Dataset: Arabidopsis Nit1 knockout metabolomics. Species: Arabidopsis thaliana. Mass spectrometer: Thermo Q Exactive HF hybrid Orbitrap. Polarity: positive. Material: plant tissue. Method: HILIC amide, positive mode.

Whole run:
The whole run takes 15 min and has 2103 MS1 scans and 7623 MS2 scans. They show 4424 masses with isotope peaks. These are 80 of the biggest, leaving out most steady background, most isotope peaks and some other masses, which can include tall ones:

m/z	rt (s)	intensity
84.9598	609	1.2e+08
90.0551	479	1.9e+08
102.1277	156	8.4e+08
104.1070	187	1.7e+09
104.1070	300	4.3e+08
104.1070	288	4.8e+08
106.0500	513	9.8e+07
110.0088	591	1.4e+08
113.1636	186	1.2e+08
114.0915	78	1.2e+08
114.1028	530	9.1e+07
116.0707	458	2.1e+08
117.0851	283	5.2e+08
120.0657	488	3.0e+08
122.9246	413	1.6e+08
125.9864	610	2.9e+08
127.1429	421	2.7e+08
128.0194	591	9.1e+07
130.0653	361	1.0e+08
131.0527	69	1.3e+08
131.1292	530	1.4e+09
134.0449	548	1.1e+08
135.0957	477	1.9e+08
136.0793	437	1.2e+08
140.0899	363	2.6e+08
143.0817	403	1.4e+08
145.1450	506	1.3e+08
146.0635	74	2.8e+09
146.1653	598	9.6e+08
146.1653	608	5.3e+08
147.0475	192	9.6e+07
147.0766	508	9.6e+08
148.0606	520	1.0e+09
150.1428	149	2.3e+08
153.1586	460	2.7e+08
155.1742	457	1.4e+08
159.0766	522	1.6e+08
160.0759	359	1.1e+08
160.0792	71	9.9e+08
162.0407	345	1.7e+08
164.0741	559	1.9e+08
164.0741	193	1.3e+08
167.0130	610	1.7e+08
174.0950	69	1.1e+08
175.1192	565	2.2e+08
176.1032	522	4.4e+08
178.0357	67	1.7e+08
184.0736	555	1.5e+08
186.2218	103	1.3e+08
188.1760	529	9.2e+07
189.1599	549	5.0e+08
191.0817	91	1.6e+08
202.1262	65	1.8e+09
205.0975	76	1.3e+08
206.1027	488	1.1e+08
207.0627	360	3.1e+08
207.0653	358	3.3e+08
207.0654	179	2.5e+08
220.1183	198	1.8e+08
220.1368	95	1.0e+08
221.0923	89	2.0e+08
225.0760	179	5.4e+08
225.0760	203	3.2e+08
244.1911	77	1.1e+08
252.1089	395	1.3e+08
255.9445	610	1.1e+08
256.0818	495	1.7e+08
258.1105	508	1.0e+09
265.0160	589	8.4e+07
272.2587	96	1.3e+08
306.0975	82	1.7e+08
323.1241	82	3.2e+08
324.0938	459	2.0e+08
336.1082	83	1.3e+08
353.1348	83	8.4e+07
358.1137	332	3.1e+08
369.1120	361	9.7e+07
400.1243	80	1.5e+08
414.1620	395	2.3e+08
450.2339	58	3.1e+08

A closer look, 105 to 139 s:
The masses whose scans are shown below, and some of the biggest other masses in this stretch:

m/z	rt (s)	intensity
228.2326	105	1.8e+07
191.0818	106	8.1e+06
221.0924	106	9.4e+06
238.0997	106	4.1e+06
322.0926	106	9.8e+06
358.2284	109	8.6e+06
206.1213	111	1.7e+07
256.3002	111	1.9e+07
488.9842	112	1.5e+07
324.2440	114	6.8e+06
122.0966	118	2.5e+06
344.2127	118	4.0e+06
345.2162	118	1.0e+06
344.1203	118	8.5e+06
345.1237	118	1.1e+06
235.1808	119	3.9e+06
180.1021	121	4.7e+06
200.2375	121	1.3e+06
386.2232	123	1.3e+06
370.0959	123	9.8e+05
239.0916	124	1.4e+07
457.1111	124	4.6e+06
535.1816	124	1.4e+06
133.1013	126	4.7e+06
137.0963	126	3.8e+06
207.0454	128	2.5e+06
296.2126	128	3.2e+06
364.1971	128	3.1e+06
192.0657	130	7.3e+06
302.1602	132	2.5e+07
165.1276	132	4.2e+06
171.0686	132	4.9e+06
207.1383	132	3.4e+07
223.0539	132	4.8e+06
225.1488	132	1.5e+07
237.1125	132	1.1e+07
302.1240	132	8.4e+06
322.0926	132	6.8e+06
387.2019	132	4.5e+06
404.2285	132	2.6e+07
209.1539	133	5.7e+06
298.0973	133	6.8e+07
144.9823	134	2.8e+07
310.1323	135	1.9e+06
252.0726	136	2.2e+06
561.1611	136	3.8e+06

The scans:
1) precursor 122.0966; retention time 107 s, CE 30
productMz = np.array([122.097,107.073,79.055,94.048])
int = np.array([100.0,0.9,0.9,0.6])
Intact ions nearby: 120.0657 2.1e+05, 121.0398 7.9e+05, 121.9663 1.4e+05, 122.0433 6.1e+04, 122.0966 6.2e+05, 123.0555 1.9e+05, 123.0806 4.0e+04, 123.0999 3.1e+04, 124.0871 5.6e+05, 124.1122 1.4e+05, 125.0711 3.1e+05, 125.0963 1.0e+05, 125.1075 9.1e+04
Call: C8H12N+; most likely C8H11N as [M+H]+. No structure assigned.
Annotated peaks:
- 79.055 C6H7+ (C2H5N lost)
- 107.073 C7H9N+•
- 122.097 C8H12N+ precursor
Candidates for C8H11N [M+H]+, with the chance of each:
- 2,5-Xylidine, Cc1ccc(C)c(N)c1, p=0.34
- 3,5-Xylidine, Cc1cc(C)cc(N)c1, p=0.10
- 2,3-Xylidine, Cc1cccc(N)c1C, p=0.09
- 2,4,6-Trimethylpyridine, Cc1cc(C)nc(C)c1, p=0.07
- 2,4-Dimethylaniline, Cc1ccc(N)c(C)c1, p=0.07
- none of these, p=0.33

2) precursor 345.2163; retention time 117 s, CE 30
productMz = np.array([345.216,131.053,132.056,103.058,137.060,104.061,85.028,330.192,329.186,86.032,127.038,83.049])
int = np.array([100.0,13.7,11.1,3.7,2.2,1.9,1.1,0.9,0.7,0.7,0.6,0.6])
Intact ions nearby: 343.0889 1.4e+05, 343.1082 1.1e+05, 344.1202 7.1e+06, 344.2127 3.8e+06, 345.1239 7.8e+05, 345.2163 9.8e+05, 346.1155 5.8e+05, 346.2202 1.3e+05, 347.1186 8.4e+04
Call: Low-mass fragments fit 137.060 C8H9O2+, 132.056 C7H6N3+, 85.028 C4H5O2+.

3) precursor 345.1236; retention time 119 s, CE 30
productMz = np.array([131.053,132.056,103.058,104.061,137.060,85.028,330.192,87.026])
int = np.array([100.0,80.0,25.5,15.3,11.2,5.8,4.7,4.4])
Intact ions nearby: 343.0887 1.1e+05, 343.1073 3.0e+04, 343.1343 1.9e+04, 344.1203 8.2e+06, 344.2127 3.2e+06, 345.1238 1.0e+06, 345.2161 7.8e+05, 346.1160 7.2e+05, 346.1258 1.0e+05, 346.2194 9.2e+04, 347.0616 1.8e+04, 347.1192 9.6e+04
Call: C12H26NO6S2+; most likely C12H22O6S2 as [M+NH4]+. No structure assigned. The selected precursor is its M+1 isotope peak.

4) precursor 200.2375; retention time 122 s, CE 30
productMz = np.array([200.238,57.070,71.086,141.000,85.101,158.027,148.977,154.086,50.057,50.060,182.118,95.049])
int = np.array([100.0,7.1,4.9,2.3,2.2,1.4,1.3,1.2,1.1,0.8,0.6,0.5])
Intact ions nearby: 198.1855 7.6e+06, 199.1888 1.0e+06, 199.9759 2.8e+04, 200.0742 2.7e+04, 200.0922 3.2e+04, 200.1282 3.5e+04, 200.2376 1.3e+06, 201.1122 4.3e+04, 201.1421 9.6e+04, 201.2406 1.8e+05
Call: Best ion formula, uncertain: C13H30N+. This spectrum alone may not be enough to confirm it.
Annotated peaks:
- 57.070 C4H9+ (C9H21N lost)
- 71.086 C5H11+ (C8H19N lost)
- 85.101 C6H13+ (C7H17N lost)
- 200.238 C13H30N+ precursor

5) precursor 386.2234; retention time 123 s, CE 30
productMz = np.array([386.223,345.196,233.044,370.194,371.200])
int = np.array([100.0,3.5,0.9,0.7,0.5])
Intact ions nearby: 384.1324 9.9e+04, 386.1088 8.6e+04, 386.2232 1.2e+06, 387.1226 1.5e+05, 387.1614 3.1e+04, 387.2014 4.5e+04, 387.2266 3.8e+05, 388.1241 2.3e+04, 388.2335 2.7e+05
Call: Best ion formula, uncertain: C25H28N3O+.
Annotated peaks:
- 345.196 C23H25N2O+ (C2H3N lost)
- 371.200 C24H25N3O+•
- 386.223 C25H28N3O+ precursor
Candidates for C25H28N3O [M]+, with the chance of each:
- Cc1c2c(c3c(oc4ncccc43)c1-c1ccnc[n+]1C)C(C)(C)CCC2(C)C, p=0.14
- none of these, p=0.86

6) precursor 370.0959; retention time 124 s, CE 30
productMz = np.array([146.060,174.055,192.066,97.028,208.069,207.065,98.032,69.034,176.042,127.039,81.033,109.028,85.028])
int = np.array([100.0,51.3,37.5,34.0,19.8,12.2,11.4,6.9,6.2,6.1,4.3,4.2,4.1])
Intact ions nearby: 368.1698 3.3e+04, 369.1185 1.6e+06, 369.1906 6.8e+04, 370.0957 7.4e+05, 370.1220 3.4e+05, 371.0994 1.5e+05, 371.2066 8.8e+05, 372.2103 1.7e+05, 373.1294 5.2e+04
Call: C16H20NO7S+; most likely C16H19NO7S as [M+H]+. No structure assigned.
Annotated peaks:
- 69.034 C4H5O+
- 81.033 C5H5O+
- 85.028 C4H5O2+
- 97.028 C5H5O2+
- 109.028 C6H5O2+
- 127.039 C6H7O3+
- 146.060 C9H8NO+
- 174.055 C10H8NO2+ (C6H12O5S lost)
- 192.066 C10H10NO3+ (C6H10O4S lost)
- 207.065 C11H11O4+ (C5H9NO3S lost)

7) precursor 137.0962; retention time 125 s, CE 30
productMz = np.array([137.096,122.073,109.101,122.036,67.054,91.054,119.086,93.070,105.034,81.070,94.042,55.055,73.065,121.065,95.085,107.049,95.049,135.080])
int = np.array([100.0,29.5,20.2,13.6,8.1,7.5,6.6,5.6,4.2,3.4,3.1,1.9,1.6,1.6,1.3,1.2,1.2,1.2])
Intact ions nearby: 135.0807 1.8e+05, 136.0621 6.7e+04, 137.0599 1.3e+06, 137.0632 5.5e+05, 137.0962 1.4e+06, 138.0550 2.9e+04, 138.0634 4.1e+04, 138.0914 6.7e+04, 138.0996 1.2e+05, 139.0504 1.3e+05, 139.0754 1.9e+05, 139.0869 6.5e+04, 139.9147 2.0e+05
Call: C9H13O+; most likely C9H12O as [M+H]+. No structure assigned.
Annotated peaks:
- 55.055 C4H7+ (C5H6O lost)
- 67.054 C5H7+ (C4H6O lost)
- 73.065 C4H9O+ (C5H4 lost)
- 81.070 C6H9+ (C3H4O lost)
- 91.054 C7H7+ (C2H6O lost)
- 93.070 C7H9+ (C2H4O lost)
- 94.042 C6H6O+•
- 95.049 C6H7O+ (C3H6 lost)
- 95.085 C7H11+ (C2H2O lost)
- 107.049 C7H7O+ (C2H6 lost)
- 109.101 C8H13+ (CO lost)
- 119.086 C9H11+ (H2O lost)
- 121.065 C8H9O+ (CH4 lost)
- 122.073 C8H10O+•
- 137.096 C9H13O+ precursor
Candidates for C9H12O [M+H]+, with the chance of each:
- Mesitol, Cc1cc(C)c(O)c(C)c1, p=0.23
- 2,4,4-trimethylcyclohexa-2,5-dien-1-one, CC1=CC(C)(C)C=CC1=O, p=0.20
- 2,3,6-Trimethylphenol, Cc1ccc(C)c(O)c1C, p=0.06
- 3,4,5-trimethylphenol, Cc1cc(O)cc(C)c1C, p=0.05
- 2,3,5-trimethylphenol, Cc1cc(C)c(C)c(O)c1, p=0.04
- none of these, p=0.42

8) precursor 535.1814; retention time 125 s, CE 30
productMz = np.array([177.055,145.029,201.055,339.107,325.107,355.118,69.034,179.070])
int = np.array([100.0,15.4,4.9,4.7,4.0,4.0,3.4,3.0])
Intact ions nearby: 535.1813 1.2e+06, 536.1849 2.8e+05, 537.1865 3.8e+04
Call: Ion formula C26H31O12+; adduct and structure open.
Annotated peaks:
- 145.029 C9H5O2+
- 177.055 C10H9O3+
- 201.055 C12H9O3+
- 325.107 C19H17O5+
- 339.107 C16H19O8+ (C10H12O4 lost)

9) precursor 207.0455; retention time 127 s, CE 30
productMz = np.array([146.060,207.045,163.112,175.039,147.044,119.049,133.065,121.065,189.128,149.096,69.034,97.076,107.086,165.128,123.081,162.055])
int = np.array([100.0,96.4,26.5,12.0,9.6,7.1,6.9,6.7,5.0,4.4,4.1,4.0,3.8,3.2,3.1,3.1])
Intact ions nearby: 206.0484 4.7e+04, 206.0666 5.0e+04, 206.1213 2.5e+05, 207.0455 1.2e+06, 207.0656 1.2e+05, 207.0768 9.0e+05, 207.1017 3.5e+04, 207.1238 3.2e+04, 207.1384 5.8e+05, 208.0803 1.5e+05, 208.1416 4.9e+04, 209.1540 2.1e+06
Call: No confident match or formula. The spectrum may be mixed.

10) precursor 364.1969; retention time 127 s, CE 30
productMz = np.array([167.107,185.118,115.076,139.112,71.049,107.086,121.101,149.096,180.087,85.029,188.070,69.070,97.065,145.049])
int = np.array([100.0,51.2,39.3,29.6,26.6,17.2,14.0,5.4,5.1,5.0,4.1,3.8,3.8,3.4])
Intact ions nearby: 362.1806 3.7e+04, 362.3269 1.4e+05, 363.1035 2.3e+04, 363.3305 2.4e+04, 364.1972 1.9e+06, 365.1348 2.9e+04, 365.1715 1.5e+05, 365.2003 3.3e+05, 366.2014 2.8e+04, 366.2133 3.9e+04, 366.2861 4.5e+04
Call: C16H30NO8+; most likely C16H26O8 as [M+NH4]+. No structure assigned.
Annotated peaks:
- 71.049 C4H7O+
- 85.029 C4H5O2+
- 107.086 C8H11+
- 115.076 C6H11O2+
- 121.101 C9H13+
- 139.112 C9H15O+
- 149.096 C10H13O+
- 167.107 C10H15O2+ (C6H15NO6 lost)
- 180.087 C6H14NO5+ (C10H16O3 lost)
- 185.118 C10H17O3+ (C6H13NO5 lost)
- 188.070 C11H10NO2+

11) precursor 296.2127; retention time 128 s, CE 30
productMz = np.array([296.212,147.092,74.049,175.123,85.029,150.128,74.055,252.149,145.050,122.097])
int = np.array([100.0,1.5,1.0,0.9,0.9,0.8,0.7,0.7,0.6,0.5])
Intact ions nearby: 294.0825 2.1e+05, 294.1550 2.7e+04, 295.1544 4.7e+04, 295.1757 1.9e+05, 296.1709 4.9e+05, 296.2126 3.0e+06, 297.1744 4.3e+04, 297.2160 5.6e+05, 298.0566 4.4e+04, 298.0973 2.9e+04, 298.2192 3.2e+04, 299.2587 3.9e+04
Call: Best ion formula, uncertain: C19H26N3+.
Annotated peaks:
- 122.097 C8H12N+ (C11H14N2 lost)
- 147.092 C9H11N2+ (C10H15N lost)
- 150.128 C10H16N+ (C9H10N2 lost)
- 175.123 C11H15N2+ (C8H11N lost)
- 252.149 C16H18N3+ (C3H8 lost)
- 296.212 C19H26N3+ precursor
Candidates for C19H25N3 [M+H]+, with the chance of each:
- CCN(CC)c1ccc(C(=N)c2ccc(N(C)C)cc2)cc1, p=0.13
- CCNc1ccc(C(=N)c2ccc(N(CC)CC)cc2)cc1 (in silico), p=0.12
- none of these, p=0.75

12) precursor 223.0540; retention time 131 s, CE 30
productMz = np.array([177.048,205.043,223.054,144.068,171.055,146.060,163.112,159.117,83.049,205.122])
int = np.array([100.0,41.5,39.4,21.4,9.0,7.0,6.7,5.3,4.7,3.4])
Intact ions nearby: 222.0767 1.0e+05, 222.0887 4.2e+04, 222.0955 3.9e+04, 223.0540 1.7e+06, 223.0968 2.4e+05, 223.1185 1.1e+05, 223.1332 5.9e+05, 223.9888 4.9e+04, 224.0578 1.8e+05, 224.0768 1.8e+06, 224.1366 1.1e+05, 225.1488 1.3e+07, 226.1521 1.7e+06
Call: C10H11N2O2S+; most likely C10H10N2O2S as [M+H]+. No structure assigned.
Annotated peaks:
- 83.049 C5H7O+ (C5H4N2OS lost)
- 144.068 C9H8N2+•
- 146.060 C9H8NO+ (CH3NOS lost)
- 171.055 C10H7N2O+
- 177.048 C9H9N2S+ (CH2O2 lost)
- 205.043 C10H9N2OS+ (H2O lost)
- 223.054 C10H11N2O2S+ precursor

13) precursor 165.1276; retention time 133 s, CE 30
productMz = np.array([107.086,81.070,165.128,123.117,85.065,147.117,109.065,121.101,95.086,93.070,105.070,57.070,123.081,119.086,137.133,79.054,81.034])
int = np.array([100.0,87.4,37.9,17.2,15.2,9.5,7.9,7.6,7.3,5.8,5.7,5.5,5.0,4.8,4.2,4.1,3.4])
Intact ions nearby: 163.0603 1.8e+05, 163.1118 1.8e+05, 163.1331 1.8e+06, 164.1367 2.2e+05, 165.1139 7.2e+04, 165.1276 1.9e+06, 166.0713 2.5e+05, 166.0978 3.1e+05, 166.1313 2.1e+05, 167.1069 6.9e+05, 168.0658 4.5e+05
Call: Ion formula C11H17O+; adduct and structure open.
Annotated peaks:
- 57.070 C4H9+ (C7H8O lost)
- 79.054 C6H7+ (C5H10O lost)
- 81.070 C6H9+ (C5H8O lost)
- 85.065 C5H9O+ (C6H8 lost)
- 93.070 C7H9+ (C4H8O lost)
- 95.086 C7H11+ (C4H6O lost)
- 105.070 C8H9+ (C3H8O lost)
- 107.086 C8H11+ (C3H6O lost)
- 109.065 C7H9O+ (C4H8 lost)
- 119.086 C9H11+ (C2H6O lost)
- 121.101 C9H13+ (C2H4O lost)
- 123.081 C8H11O+ (C3H6 lost)
- 123.117 C9H15+ (C2H2O lost)
- 137.133 C10H17+ (CO lost)
- 147.117 C11H15+ (H2O lost)
- 165.128 C11H17O+ precursor

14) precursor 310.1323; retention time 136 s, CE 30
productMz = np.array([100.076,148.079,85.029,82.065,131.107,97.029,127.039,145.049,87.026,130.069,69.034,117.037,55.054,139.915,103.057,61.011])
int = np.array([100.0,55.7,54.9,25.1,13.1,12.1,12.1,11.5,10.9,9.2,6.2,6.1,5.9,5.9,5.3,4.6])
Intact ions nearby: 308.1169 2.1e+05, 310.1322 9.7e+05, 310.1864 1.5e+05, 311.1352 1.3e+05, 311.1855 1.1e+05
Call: C12H24NO6S+; most likely C12H23NO6S as [M+H]+. No structure assigned.
Annotated peaks:
- 55.054 C4H7+
- 61.011 C2H5S+
- 69.034 C4H5O+
- 82.065 C5H8N+
- 85.029 C4H5O2+
- 87.026 C4H7S+
- 97.029 C5H5O2+
- 100.076 C5H10NO+
- 103.057 C5H11S+
- 117.037 C5H9OS+ (C7H15NO5 lost)
- 127.039 C6H7O3+
- 130.069 C6H12NS+ (C6H12O6 lost)
- 131.107 C7H15O2+ (C5H9NO4S lost)
- 145.049 C6H9O4+ (C6H15NO2S lost)
- 148.079 C6H14NOS+ (C6H10O5 lost)

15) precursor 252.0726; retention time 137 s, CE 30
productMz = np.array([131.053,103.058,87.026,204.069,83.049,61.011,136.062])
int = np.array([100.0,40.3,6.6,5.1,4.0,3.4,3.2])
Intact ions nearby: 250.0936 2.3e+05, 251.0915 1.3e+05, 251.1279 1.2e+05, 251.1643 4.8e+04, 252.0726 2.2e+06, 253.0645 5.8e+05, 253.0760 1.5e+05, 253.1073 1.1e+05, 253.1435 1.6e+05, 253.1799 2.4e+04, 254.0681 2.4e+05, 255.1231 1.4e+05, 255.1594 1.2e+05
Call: Ion formula C9H18NO3S2+; adduct and structure open. Class: Carboxylic acids and derivatives.
Annotated peaks:
- 83.049 C5H7O+ (C4H11NO2S2 lost)
- 87.026 C4H7S+ (C5H11NO3S lost)
- 103.058 C5H11S+ (C4H7NO3S lost)
- 131.053 C6H11OS+ (C3H7NO2S lost)
- 204.069 C8H14NO3S+ (CH4S lost)

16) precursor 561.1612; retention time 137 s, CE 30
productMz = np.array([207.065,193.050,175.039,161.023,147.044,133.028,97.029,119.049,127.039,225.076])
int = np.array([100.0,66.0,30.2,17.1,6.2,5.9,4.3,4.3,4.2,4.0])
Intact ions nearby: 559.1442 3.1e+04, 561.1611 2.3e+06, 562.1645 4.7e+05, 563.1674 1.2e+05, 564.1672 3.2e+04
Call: Ion formula C27H29O13+; adduct and structure open.
Annotated peaks:
- 97.029 C5H5O2+
- 119.049 C8H7O+
- 127.039 C6H7O3+
- 133.028 C8H5O2+
- 147.044 C9H7O2+
- 161.023 C9H5O3+
- 175.039 C10H7O3+
- 193.050 C10H9O4+
- 207.065 C11H11O4+

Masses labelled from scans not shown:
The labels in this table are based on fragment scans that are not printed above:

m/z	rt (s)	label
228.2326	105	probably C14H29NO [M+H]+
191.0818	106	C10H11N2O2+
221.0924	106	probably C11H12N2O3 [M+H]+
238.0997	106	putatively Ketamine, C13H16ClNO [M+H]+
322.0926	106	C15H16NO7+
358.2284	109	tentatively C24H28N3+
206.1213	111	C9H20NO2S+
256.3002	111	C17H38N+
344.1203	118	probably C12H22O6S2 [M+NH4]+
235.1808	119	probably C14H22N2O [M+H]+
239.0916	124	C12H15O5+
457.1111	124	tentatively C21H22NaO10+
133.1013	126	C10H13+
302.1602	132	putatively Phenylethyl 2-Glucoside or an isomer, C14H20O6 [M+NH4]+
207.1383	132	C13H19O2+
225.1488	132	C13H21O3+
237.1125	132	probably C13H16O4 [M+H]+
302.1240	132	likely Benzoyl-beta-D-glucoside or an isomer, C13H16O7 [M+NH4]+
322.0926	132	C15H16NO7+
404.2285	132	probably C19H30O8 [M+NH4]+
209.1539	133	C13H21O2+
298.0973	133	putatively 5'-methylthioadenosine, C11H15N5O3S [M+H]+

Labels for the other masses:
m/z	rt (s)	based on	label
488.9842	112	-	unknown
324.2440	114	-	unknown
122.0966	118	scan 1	probably C8H11N [M+H]+
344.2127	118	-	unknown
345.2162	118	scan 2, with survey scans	probably an isotope peak of 344.2127
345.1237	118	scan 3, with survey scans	probably an isotope peak of 344.1203
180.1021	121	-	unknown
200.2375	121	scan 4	tentatively C13H30N+
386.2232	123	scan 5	tentatively C25H28N3O+
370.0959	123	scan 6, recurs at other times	probably C16H19NO7S [M+H]+ (perhaps background, or a peak's tail)
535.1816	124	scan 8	C26H31O12+
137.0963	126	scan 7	probably C9H12O [M+H]+
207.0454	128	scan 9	unknown
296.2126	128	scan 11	tentatively C19H26N3+
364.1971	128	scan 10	probably C16H26O8 [M+NH4]+
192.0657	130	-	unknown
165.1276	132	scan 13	C11H17O+
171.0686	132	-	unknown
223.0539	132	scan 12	probably C10H10N2O2S [M+H]+
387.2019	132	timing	probably [M+H]+ of the molecule that gives 404.2285 (C19H30O8)
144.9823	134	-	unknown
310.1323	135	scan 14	probably C12H23NO6S [M+H]+
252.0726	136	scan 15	C9H18NO3S2+
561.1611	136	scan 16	C27H29O13+

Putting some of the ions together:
- At 132 s, 2 masses probably come from one molecule, C19H30O8: 404.2285 [M+NH4]+ and 387.2019 [M+H]+.